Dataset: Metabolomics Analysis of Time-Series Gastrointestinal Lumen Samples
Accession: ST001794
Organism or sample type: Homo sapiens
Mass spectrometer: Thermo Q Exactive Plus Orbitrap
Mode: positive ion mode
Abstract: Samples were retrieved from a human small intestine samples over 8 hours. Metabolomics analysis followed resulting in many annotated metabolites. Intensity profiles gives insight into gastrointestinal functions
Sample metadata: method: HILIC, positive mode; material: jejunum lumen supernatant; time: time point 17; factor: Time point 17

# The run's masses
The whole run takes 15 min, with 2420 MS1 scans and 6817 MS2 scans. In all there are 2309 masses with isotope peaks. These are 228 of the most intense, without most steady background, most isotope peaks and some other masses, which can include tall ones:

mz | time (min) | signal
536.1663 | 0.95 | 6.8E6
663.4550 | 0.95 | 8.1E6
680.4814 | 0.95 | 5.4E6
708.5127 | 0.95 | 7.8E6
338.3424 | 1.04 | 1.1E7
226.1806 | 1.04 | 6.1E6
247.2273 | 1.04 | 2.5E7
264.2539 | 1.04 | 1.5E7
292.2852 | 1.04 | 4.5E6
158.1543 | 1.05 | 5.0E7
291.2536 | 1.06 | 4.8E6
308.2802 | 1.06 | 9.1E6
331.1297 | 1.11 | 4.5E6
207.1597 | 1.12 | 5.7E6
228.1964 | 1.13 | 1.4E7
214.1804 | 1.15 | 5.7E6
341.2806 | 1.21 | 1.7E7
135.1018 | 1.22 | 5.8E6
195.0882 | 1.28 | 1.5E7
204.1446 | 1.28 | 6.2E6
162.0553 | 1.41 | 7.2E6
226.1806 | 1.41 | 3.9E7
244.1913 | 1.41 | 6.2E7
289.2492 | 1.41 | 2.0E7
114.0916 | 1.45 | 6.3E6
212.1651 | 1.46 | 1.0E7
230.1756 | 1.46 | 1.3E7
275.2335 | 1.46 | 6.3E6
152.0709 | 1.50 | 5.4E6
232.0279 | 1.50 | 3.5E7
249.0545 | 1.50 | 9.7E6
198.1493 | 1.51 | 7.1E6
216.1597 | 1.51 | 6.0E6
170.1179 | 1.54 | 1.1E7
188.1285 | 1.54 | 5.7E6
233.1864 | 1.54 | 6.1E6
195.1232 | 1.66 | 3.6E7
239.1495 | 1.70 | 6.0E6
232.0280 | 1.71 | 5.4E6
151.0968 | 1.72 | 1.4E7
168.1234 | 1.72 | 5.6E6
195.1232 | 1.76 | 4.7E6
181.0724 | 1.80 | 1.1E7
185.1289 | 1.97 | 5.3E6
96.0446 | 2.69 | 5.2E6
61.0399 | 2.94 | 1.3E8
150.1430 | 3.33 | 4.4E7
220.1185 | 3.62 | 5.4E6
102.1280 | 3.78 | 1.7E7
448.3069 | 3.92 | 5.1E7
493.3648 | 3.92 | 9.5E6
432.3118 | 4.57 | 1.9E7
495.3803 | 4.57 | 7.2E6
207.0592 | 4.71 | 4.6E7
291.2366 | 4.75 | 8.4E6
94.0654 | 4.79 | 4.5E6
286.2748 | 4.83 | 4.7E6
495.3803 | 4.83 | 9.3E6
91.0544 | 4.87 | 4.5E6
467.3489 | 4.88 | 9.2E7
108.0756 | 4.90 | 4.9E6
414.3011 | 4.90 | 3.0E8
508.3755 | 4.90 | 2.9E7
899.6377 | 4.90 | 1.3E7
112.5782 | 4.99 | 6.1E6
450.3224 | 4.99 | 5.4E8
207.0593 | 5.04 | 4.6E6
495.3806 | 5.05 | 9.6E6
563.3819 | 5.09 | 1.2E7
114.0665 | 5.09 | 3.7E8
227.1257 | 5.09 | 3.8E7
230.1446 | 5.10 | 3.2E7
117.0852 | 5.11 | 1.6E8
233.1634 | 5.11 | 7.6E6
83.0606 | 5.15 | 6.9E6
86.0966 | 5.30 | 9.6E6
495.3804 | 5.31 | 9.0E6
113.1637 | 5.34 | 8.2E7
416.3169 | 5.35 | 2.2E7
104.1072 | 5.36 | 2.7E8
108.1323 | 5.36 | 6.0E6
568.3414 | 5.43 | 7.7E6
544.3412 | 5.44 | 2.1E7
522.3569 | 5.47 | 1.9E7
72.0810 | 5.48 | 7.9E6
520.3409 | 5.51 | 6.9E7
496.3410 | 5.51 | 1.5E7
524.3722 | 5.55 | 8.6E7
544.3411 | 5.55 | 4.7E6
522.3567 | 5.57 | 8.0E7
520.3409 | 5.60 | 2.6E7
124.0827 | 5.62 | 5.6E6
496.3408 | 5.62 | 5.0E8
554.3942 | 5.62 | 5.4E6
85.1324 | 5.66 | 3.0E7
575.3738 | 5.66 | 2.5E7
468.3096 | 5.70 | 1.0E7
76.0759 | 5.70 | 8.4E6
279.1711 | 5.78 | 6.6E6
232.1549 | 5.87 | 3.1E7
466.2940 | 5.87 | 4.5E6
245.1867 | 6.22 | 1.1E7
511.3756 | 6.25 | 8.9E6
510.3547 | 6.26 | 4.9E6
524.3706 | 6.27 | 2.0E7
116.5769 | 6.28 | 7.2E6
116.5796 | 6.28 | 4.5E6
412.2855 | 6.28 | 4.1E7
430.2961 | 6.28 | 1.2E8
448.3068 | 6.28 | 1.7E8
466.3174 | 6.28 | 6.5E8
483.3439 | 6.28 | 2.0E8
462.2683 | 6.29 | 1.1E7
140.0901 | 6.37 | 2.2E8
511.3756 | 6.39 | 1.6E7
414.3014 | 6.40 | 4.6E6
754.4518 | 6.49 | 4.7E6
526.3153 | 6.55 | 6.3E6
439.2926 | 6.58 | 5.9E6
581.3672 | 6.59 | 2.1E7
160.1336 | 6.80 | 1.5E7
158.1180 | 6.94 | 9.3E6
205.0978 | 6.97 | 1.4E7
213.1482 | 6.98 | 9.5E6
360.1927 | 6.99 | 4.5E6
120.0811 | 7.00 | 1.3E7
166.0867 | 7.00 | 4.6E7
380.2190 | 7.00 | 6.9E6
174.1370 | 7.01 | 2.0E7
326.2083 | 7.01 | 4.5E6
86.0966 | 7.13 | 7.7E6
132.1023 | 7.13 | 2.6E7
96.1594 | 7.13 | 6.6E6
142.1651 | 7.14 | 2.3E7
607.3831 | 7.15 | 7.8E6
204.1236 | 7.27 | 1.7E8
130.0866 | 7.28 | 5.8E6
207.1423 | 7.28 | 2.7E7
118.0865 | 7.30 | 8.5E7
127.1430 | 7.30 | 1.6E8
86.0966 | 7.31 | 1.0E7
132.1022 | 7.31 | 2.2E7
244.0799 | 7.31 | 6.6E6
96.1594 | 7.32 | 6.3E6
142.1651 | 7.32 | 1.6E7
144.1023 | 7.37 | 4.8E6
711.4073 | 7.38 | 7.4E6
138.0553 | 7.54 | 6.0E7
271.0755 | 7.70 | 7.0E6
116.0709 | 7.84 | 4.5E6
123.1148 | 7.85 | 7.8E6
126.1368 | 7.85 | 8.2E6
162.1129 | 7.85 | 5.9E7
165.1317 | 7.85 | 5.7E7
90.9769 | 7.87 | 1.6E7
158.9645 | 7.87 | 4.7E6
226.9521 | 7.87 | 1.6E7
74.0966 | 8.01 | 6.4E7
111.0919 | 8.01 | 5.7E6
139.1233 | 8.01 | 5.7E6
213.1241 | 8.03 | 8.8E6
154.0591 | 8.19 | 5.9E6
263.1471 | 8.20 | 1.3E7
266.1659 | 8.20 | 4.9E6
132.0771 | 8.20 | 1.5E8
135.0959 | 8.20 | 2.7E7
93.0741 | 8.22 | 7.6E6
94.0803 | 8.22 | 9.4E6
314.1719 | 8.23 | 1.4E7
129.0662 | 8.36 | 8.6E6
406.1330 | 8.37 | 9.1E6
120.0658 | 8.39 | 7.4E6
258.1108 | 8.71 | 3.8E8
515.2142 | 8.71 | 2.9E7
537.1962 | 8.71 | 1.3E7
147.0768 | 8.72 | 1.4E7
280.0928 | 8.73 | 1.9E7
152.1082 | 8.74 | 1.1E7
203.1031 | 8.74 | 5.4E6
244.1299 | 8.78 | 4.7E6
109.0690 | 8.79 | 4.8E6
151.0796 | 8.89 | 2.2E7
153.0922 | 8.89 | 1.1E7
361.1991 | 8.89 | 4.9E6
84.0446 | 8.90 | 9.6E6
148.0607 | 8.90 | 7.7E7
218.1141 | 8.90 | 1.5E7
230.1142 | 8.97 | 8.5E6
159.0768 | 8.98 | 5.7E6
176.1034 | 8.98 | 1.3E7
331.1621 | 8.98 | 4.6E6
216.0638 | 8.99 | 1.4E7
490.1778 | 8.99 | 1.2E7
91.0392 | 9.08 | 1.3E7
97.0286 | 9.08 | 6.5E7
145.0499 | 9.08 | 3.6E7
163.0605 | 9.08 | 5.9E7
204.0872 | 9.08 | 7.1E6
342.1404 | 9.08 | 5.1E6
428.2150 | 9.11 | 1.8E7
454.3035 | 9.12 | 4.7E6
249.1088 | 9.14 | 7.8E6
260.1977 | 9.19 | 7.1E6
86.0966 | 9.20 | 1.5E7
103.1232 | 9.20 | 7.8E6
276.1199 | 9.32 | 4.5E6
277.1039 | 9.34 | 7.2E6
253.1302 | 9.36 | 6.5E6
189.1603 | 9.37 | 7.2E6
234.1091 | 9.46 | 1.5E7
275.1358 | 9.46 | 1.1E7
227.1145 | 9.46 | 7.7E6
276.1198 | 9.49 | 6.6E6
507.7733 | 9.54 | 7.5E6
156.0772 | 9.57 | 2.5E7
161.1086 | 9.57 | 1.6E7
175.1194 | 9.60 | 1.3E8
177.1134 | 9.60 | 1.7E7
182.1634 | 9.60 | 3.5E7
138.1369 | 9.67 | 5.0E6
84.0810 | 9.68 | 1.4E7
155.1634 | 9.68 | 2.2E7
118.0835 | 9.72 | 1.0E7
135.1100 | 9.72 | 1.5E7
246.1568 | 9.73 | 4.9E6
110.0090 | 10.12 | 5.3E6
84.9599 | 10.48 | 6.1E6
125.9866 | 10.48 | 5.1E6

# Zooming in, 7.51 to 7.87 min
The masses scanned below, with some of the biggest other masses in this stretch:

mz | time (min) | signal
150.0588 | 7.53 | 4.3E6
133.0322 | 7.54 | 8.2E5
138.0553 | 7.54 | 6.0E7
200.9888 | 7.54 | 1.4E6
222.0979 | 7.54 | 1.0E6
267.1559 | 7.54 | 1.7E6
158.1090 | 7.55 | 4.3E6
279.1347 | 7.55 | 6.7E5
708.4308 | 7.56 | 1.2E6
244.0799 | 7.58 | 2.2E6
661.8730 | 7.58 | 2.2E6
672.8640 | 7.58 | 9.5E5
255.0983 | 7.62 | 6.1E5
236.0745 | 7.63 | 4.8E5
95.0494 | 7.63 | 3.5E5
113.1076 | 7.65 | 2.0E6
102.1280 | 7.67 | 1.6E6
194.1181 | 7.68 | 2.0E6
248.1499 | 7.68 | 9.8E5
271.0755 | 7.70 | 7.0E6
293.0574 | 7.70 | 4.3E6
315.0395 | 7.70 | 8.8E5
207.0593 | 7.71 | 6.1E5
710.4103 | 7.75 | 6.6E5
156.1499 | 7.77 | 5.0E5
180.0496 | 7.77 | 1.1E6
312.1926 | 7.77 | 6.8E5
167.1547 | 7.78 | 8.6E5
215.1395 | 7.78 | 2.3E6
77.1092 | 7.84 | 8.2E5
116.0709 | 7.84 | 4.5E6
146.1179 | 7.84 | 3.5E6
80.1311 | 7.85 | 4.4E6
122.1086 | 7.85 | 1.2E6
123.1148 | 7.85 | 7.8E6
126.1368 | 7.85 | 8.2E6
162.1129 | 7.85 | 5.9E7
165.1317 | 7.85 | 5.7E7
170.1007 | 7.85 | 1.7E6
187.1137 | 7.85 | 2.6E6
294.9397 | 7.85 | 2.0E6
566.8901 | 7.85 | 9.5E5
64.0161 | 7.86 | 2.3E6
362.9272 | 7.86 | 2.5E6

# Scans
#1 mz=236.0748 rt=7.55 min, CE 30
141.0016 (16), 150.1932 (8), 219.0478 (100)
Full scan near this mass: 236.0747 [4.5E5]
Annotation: Ion formula C12H14NO2S+; adduct and structure open. (p = 1.00).
Peaks: 141.0016 = C6H5O2S+ loss of C6H9N | 219.0478 = C12H11O2S+ loss of NH3

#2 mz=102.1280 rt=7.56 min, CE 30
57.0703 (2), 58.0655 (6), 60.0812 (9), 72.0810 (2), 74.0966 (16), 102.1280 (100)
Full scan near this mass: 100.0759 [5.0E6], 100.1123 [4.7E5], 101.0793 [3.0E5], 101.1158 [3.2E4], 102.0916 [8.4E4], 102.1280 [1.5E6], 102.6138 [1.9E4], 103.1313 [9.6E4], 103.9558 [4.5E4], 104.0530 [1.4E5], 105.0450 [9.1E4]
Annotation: Ion formula C6H16N+; adduct and structure open. (p = 1.00). Likely class: Organonitrogen compounds.
Peaks: 57.0703 = C4H9+ loss of C2H7N | 58.0655 = C3H8N+ loss of C3H8 | 60.0812 = C3H10N+ loss of C3H6 | 72.0810 = C4H10N+ loss of C2H6 | 74.0966 = C4H12N+ loss of C2H4 | 102.1280 = precursor

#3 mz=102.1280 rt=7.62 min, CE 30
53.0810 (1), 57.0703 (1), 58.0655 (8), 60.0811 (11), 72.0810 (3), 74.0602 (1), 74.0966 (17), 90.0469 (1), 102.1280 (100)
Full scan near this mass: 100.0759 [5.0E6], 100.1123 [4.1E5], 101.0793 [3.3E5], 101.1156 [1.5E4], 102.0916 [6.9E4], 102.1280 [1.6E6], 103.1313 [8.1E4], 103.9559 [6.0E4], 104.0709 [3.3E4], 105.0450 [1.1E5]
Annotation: Ion formula C6H16N+; adduct and structure open. (p = 1.00). Likely class: Organonitrogen compounds.
Peaks: 57.0703 = C4H9+ loss of C2H7N | 58.0655 = C3H8N+ loss of C3H8 | 60.0811 = C3H10N+ loss of C3H6 | 72.0810 = C4H10N+ loss of C2H6 | 74.0966 = C4H12N+ loss of C2H4 | 102.1280 = precursor

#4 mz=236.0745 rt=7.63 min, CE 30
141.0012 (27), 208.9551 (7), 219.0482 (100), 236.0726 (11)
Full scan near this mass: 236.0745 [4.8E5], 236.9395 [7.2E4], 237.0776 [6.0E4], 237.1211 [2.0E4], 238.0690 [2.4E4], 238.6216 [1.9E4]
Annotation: Ion formula C12H14NO2S+; adduct and structure open. (p = 1.00).
Peaks: 141.0012 = C6H5O2S+ loss of C6H9N | 219.0482 = C12H11O2S+ loss of NH3 | 236.0726 = precursor

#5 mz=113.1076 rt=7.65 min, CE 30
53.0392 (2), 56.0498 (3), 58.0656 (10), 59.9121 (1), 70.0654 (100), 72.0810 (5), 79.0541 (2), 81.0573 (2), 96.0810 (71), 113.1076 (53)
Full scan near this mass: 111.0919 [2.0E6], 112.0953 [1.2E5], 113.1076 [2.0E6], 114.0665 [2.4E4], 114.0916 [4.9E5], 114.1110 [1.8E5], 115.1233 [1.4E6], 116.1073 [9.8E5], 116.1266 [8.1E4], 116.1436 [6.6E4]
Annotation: Ion formula C6H13N2+; adduct and structure open. (p = 1.00).
Peaks: 58.0656 = C3H8N+ loss of C3H5N | 70.0654 = C4H8N+ loss of C2H5N | 72.0810 = C4H10N+ loss of C2H3N | 96.0810 = C6H10N+ loss of NH3 | 113.1076 = precursor

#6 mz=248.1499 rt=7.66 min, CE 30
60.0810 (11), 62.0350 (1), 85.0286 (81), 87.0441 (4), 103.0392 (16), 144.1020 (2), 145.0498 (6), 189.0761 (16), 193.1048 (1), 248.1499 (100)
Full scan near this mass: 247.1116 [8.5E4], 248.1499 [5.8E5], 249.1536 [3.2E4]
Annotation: CAR 4:0;O, C11H21NO5, [M+H]+ (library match).
Peaks: 60.0810 = C3H10N+ loss of C8H12O5 | 85.0286 = C4H5O2+ loss of C7H17NO3 | 103.0392 = C4H7O3+ loss of C7H15NO2 | 144.1020 = C7H14NO2+ loss of C4H8O3 | 189.0761 = C8H13O5+ loss of C3H9N | 248.1499 = precursor

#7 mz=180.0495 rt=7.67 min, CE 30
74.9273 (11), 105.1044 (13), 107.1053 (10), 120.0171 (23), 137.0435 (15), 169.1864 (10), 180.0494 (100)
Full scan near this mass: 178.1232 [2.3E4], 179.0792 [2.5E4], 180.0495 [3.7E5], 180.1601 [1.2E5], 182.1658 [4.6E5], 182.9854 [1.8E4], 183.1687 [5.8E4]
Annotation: Ion formula C4H7N5NaO2+; adduct and structure open. This scan alone may not settle the call.

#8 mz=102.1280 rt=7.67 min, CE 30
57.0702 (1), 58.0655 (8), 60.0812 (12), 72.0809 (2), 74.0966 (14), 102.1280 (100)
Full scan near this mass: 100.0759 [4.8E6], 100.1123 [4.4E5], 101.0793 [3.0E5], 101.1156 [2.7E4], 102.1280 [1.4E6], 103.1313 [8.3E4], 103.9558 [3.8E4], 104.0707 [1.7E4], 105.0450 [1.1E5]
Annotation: Ion formula C6H16N+; adduct and structure open. (p = 1.00). Likely class: Organonitrogen compounds.
Peaks: 57.0702 = C4H9+ loss of C2H7N | 58.0655 = C3H8N+ loss of C3H8 | 60.0812 = C3H10N+ loss of C3H6 | 72.0809 = C4H10N+ loss of C2H6 | 74.0966 = C4H12N+ loss of C2H4 | 102.1280 = precursor

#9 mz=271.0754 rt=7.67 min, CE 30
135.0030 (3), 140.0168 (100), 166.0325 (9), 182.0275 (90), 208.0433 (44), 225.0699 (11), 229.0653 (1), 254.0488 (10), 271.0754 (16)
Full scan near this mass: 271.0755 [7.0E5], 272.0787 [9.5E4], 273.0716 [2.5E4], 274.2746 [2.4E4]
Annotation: Likely 3-(Cystein-S-yl)paracetamol, CC(=O)Nc1ccc(O)c(SCC(N)C(=O)O)c1 (C11H14N2O4S, [M+H]+). (p = 0.74). Likely class: Carboxylic acids and derivatives.
Chance of each structure for C11H14N2O4S [M+H]+: 3-(Cystein-S-yl)paracetamol, CC(=O)Nc1ccc(O)c(SCC(N)C(=O)O)c1 (0.74) | CC(=O)Nc1ccc(O)cc1SCC(N)C(=O)O (0.04) | none of these (0.22)
Peaks: 140.0168 = C6H6NOS+ loss of C5H9NO3 | 166.0325 = C8H8NOS+ loss of C3H7NO3 | 182.0275 = C8H8NO2S+ from *Sc1cc(NC(C)=O)ccc1O | 208.0433 = C10H10NO2S+ loss of CH5NO2 | 225.0699 = C10H13N2O2S+ loss of CH2O2 | 254.0488 = C11H12NO4S+ loss of NH3 | 271.0754 = precursor

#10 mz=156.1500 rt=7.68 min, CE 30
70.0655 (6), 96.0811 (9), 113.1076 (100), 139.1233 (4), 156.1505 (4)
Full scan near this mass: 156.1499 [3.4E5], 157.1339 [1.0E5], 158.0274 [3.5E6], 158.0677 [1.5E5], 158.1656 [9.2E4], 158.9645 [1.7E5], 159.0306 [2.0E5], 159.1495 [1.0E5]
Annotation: C8H18N3+; most likely C8H17N3 as [M+H]+. No structure assigned. (p = 0.88).
Chance of each structure for C8H17N3 [M+H]+: 1-[2-(aziridin-1-yl)ethyl]piperazine, C1CN(CCN2CC2)CCN1 (0.10) | none of these (0.90)
Peaks: 70.0655 = C4H8N+ loss of C4H10N2 | 96.0811 = C6H10N+ loss of C2H8N2 | 113.1076 = C6H13N2+ loss of C2H5N | 139.1233 = C8H15N2+ loss of NH3 | 156.1505 = precursor

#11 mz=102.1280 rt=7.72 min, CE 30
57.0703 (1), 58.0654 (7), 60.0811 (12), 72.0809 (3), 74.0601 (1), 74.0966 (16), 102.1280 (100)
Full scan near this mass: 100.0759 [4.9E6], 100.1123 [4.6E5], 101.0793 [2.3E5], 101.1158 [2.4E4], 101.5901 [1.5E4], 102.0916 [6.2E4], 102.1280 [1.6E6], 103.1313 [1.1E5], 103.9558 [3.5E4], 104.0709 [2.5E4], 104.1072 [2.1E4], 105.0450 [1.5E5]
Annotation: Ion formula C6H16N+; adduct and structure open. (p = 1.00). Likely class: Organonitrogen compounds.
Peaks: 57.0703 = C4H9+ loss of C2H7N | 58.0654 = C3H8N+ loss of C3H8 | 60.0811 = C3H10N+ loss of C3H6 | 72.0809 = C4H10N+ loss of C2H6 | 74.0966 = C4H12N+ loss of C2H4 | 102.1280 = precursor

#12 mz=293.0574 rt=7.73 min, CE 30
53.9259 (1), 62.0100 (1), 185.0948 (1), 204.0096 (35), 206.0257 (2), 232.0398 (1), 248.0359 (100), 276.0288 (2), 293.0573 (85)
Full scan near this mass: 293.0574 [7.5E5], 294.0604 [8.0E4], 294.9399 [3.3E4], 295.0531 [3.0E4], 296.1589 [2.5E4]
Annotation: Comes out with scan 9, and together they fit one molecule, C11H14N2O4S, as [M+H]+ there and [M+Na]+ here. Likely 3-(Cystein-S-yl)paracetamol, CC(=O)Nc1ccc(O)c(SCC(N)C(=O)O)c1 (C11H14N2O4S, [M+Na]+). (p = 0.75).
Chance of each structure for C11H14N2O4S [M+Na]+: 3-(Cystein-S-yl)paracetamol, CC(=O)Nc1ccc(O)c(SCC(N)C(=O)O)c1 (0.75) | none of these (0.25)
Peaks: 204.0096 = C8H7NNaO2S+ loss of C3H7NO2 | 248.0359 = C10H11NNaO3S+ loss of CH3NO | 293.0573 = precursor

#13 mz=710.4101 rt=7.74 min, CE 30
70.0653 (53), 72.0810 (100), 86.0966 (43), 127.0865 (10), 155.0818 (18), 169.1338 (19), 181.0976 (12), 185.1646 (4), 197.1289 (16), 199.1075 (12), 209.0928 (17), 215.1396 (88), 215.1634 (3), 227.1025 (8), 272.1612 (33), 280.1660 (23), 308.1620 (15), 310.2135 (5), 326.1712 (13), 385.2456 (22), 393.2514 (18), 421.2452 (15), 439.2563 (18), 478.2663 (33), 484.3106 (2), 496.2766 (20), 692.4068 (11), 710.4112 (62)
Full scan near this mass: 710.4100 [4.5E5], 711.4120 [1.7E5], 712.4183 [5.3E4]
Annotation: [M+H]+ of C33H55N7O10; probably CC(C)CC(NC(=O)C(NC(=O)C1CCCN1C(=O)C(N)CCC(=O)O)C(C)C)C(=O)NCC(=O)N1CCCC1C(=O)NC(C(=O)O)C(C)C or a near isomer. (p = 0.73).
Peaks: 70.0653 = C4H8N+ | 72.0810 = C4H10N+ | 86.0966 = C5H12N+ | 127.0865 = C6H11N2O+ | 155.0818 = C7H11N2O2+ | 169.1338 = C9H17N2O+ | 181.0976 = C9H13N2O2+ | 197.1289 = C10H17N2O2+ | 199.1075 = C9H15N2O3+ | 209.0928 = C10H13N2O3+ | 215.1396 = C10H19N2O3+ | 227.1025 = C10H15N2O4+ | 272.1612 = C12H22N3O4+ | 280.1660 = C14H22N3O3+ | 310.2135 = C16H28N3O3+ | 326.1712 = C15H24N3O5+ | 385.2456 = C18H33N4O5+ | 393.2514 = C20H33N4O4+ | 439.2563 = C21H35N4O6+ | 496.2766 = C23H38N5O7+ | 710.4112 = precursor

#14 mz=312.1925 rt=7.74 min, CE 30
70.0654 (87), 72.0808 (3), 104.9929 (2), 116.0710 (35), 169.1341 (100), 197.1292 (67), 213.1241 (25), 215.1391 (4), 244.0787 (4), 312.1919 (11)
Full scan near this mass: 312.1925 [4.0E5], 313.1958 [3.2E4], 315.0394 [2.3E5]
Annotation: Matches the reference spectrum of Val-pro-pro. Formula C15H25N3O4, ion [M+H]+, structure CC(C)C(N)C(=O)N1CCCC1C(=O)N1CCCC1C(=O)O. Compound class: Organic Polymers / Polypeptides.
Peaks: 70.0654 = C4H8N+ pyrrolinium (proline/pyrrolidine immonium) | 72.0808 = C4H10N+ valine immonium | 116.0710 = C5H10NO2+ from *N1CCCC1C(=O)O | 169.1341 = C9H17N2O+ from *C1CCCN1C(=O)C(N)C(C)C | 197.1292 = C10H17N2O2+ from *C(=O)C1CCCN1C(=O)C(N)C(C)C | 213.1241 = C10H17N2O3+ from *N1CCCC1C(=O)N1CCCC1C(=O)O | 312.1919 = precursor

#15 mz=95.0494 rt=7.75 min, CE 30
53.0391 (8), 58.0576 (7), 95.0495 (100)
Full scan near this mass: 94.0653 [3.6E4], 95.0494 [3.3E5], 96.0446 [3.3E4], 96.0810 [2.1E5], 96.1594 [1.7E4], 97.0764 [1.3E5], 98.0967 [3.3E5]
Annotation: Ion formula C6H7O+; adduct and structure open. (p = 0.95).
Peaks: 53.0391 = C4H5+ loss of C2H2O | 95.0495 = precursor

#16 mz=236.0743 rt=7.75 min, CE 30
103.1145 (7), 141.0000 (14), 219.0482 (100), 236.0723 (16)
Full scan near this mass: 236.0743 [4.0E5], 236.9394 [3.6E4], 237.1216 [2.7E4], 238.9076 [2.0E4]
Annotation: Ion formula C12H14NO2S+; adduct and structure open. (p = 1.00).
Peaks: 141.0000 = C6H5O2S+ loss of C6H9N | 219.0482 = C12H11O2S+ loss of NH3 | 236.0723 = precursor

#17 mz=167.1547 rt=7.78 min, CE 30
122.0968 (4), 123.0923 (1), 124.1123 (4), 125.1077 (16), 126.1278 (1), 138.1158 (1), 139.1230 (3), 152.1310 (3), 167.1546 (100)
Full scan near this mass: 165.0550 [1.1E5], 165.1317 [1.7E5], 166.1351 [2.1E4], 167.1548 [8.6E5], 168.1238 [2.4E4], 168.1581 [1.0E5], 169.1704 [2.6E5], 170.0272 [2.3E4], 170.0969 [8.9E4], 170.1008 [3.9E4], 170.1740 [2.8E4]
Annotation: Ion formula C10H19N2+; adduct and structure open. (p = 1.00).
Peaks: 122.0968 = C8H12N+ loss of C2H7N | 123.0923 = C7H11N2+ loss of C3H8 | 124.1123 = C8H14N+ loss of C2H5N | 125.1077 = C7H13N2+ loss of C3H6 | 126.1278 = C8H16N+ loss of C2H3N | 139.1230 = C8H15N2+ loss of C2H4 | 167.1546 = precursor

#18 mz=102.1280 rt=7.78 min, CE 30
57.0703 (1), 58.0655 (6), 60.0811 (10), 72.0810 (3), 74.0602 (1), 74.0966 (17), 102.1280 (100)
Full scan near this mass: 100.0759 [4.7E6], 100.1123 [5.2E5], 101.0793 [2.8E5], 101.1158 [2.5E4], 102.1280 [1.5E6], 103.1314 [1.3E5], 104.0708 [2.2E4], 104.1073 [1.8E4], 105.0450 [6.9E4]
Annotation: Ion formula C6H16N+; adduct and structure open. (p = 1.00).
Peaks: 57.0703 = C4H9+ loss of C2H7N | 58.0655 = C3H8N+ loss of C3H8 | 60.0811 = C3H10N+ loss of C3H6 | 72.0810 = C4H10N+ loss of C2H6 | 74.0966 = C4H12N+ loss of C2H4 | 102.1280 = precursor

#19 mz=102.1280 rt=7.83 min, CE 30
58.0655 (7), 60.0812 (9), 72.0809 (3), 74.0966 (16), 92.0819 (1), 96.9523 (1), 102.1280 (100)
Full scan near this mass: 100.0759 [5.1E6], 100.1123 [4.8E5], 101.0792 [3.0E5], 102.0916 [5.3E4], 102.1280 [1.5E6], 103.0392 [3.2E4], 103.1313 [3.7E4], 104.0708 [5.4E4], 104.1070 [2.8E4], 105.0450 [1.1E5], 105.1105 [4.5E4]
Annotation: Ion formula C6H16N+; adduct and structure open. (p = 1.00). Likely class: Organonitrogen compounds.
Peaks: 58.0655 = C3H8N+ loss of C3H8 | 60.0812 = C3H10N+ loss of C3H6 | 72.0809 = C4H10N+ loss of C2H6 | 74.0966 = C4H12N+ loss of C2H4 | 102.1280 = precursor

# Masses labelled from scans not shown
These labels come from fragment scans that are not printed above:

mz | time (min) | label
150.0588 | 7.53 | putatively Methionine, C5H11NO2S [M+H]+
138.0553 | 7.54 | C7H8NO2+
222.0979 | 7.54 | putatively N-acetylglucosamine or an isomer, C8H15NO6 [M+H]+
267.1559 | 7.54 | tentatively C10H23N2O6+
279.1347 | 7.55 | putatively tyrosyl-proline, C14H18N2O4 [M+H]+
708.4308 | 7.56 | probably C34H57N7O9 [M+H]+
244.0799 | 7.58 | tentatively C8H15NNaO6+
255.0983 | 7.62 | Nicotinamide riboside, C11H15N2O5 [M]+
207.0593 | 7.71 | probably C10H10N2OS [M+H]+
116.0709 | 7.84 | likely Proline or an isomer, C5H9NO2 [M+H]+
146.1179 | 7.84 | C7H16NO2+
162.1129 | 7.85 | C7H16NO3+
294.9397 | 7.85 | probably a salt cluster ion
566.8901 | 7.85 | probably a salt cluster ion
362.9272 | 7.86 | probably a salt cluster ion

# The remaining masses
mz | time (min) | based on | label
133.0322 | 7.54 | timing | probably [M+H-NH3]+ of the molecule that gives 150.0588 (putatively Methionine)
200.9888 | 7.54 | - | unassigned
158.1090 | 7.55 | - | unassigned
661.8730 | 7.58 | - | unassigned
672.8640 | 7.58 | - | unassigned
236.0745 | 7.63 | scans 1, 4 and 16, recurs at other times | C12H14NO2S+ (perhaps background, or a peak's tail)
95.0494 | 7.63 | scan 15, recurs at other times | C6H7O+ (perhaps background, or a peak's tail)
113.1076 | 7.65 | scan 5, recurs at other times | C6H13N2+ (perhaps background, or a peak's tail)
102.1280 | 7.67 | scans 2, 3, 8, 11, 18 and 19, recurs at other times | C6H16N+ (perhaps background, or a peak's tail)
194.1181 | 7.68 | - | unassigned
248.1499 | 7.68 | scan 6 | putatively CAR 4:0;O, C11H21NO5 [M+H]+
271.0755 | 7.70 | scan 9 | likely 3-(Cystein-S-yl)paracetamol, C11H14N2O4S [M+H]+
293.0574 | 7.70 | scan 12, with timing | probably [M+Na]+ of the molecule that gives 271.0755 (likely 3-(Cystein-S-yl)paracetamol)
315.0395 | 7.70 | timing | probably [M+2Na-H]+ of the molecule that gives 271.0755 (likely 3-(Cystein-S-yl)paracetamol)
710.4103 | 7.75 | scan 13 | likely CC(C)CC(NC(=O)C(NC(=O)C1CCCN1C(=O)C(N)CCC(=O)O)C(C)C)C(=O)NCC(=O)N1CCCC1C(=O)NC(C(=O)O)C(C)C or an isomer, C33H55N7O10 [M+H]+
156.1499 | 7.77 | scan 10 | probably C8H17N3 [M+H]+
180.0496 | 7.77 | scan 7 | probably C4H7N5NaO2+
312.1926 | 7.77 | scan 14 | putatively Val-pro-pro, C15H25N3O4 [M+H]+
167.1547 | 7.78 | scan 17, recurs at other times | C10H19N2+ (perhaps background, or a peak's tail)
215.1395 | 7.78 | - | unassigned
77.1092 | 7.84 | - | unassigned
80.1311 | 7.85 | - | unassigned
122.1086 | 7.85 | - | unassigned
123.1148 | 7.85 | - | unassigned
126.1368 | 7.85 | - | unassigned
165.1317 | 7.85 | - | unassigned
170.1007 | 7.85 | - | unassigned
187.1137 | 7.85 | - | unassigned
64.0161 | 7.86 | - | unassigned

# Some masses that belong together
- At 7.53 min, 2 masses probably come from one molecule, putatively Methionine (C5H11NO2S): 150.0588 [M+H]+ and 133.0322 [M+H-NH3]+.
- At 7.70 min, 3 masses probably come from one molecule, likely 3-(Cystein-S-yl)paracetamol (C11H14N2O4S): 271.0755 [M+H]+, 293.0574 [M+Na]+ and 315.0395 [M+2Na-H]+.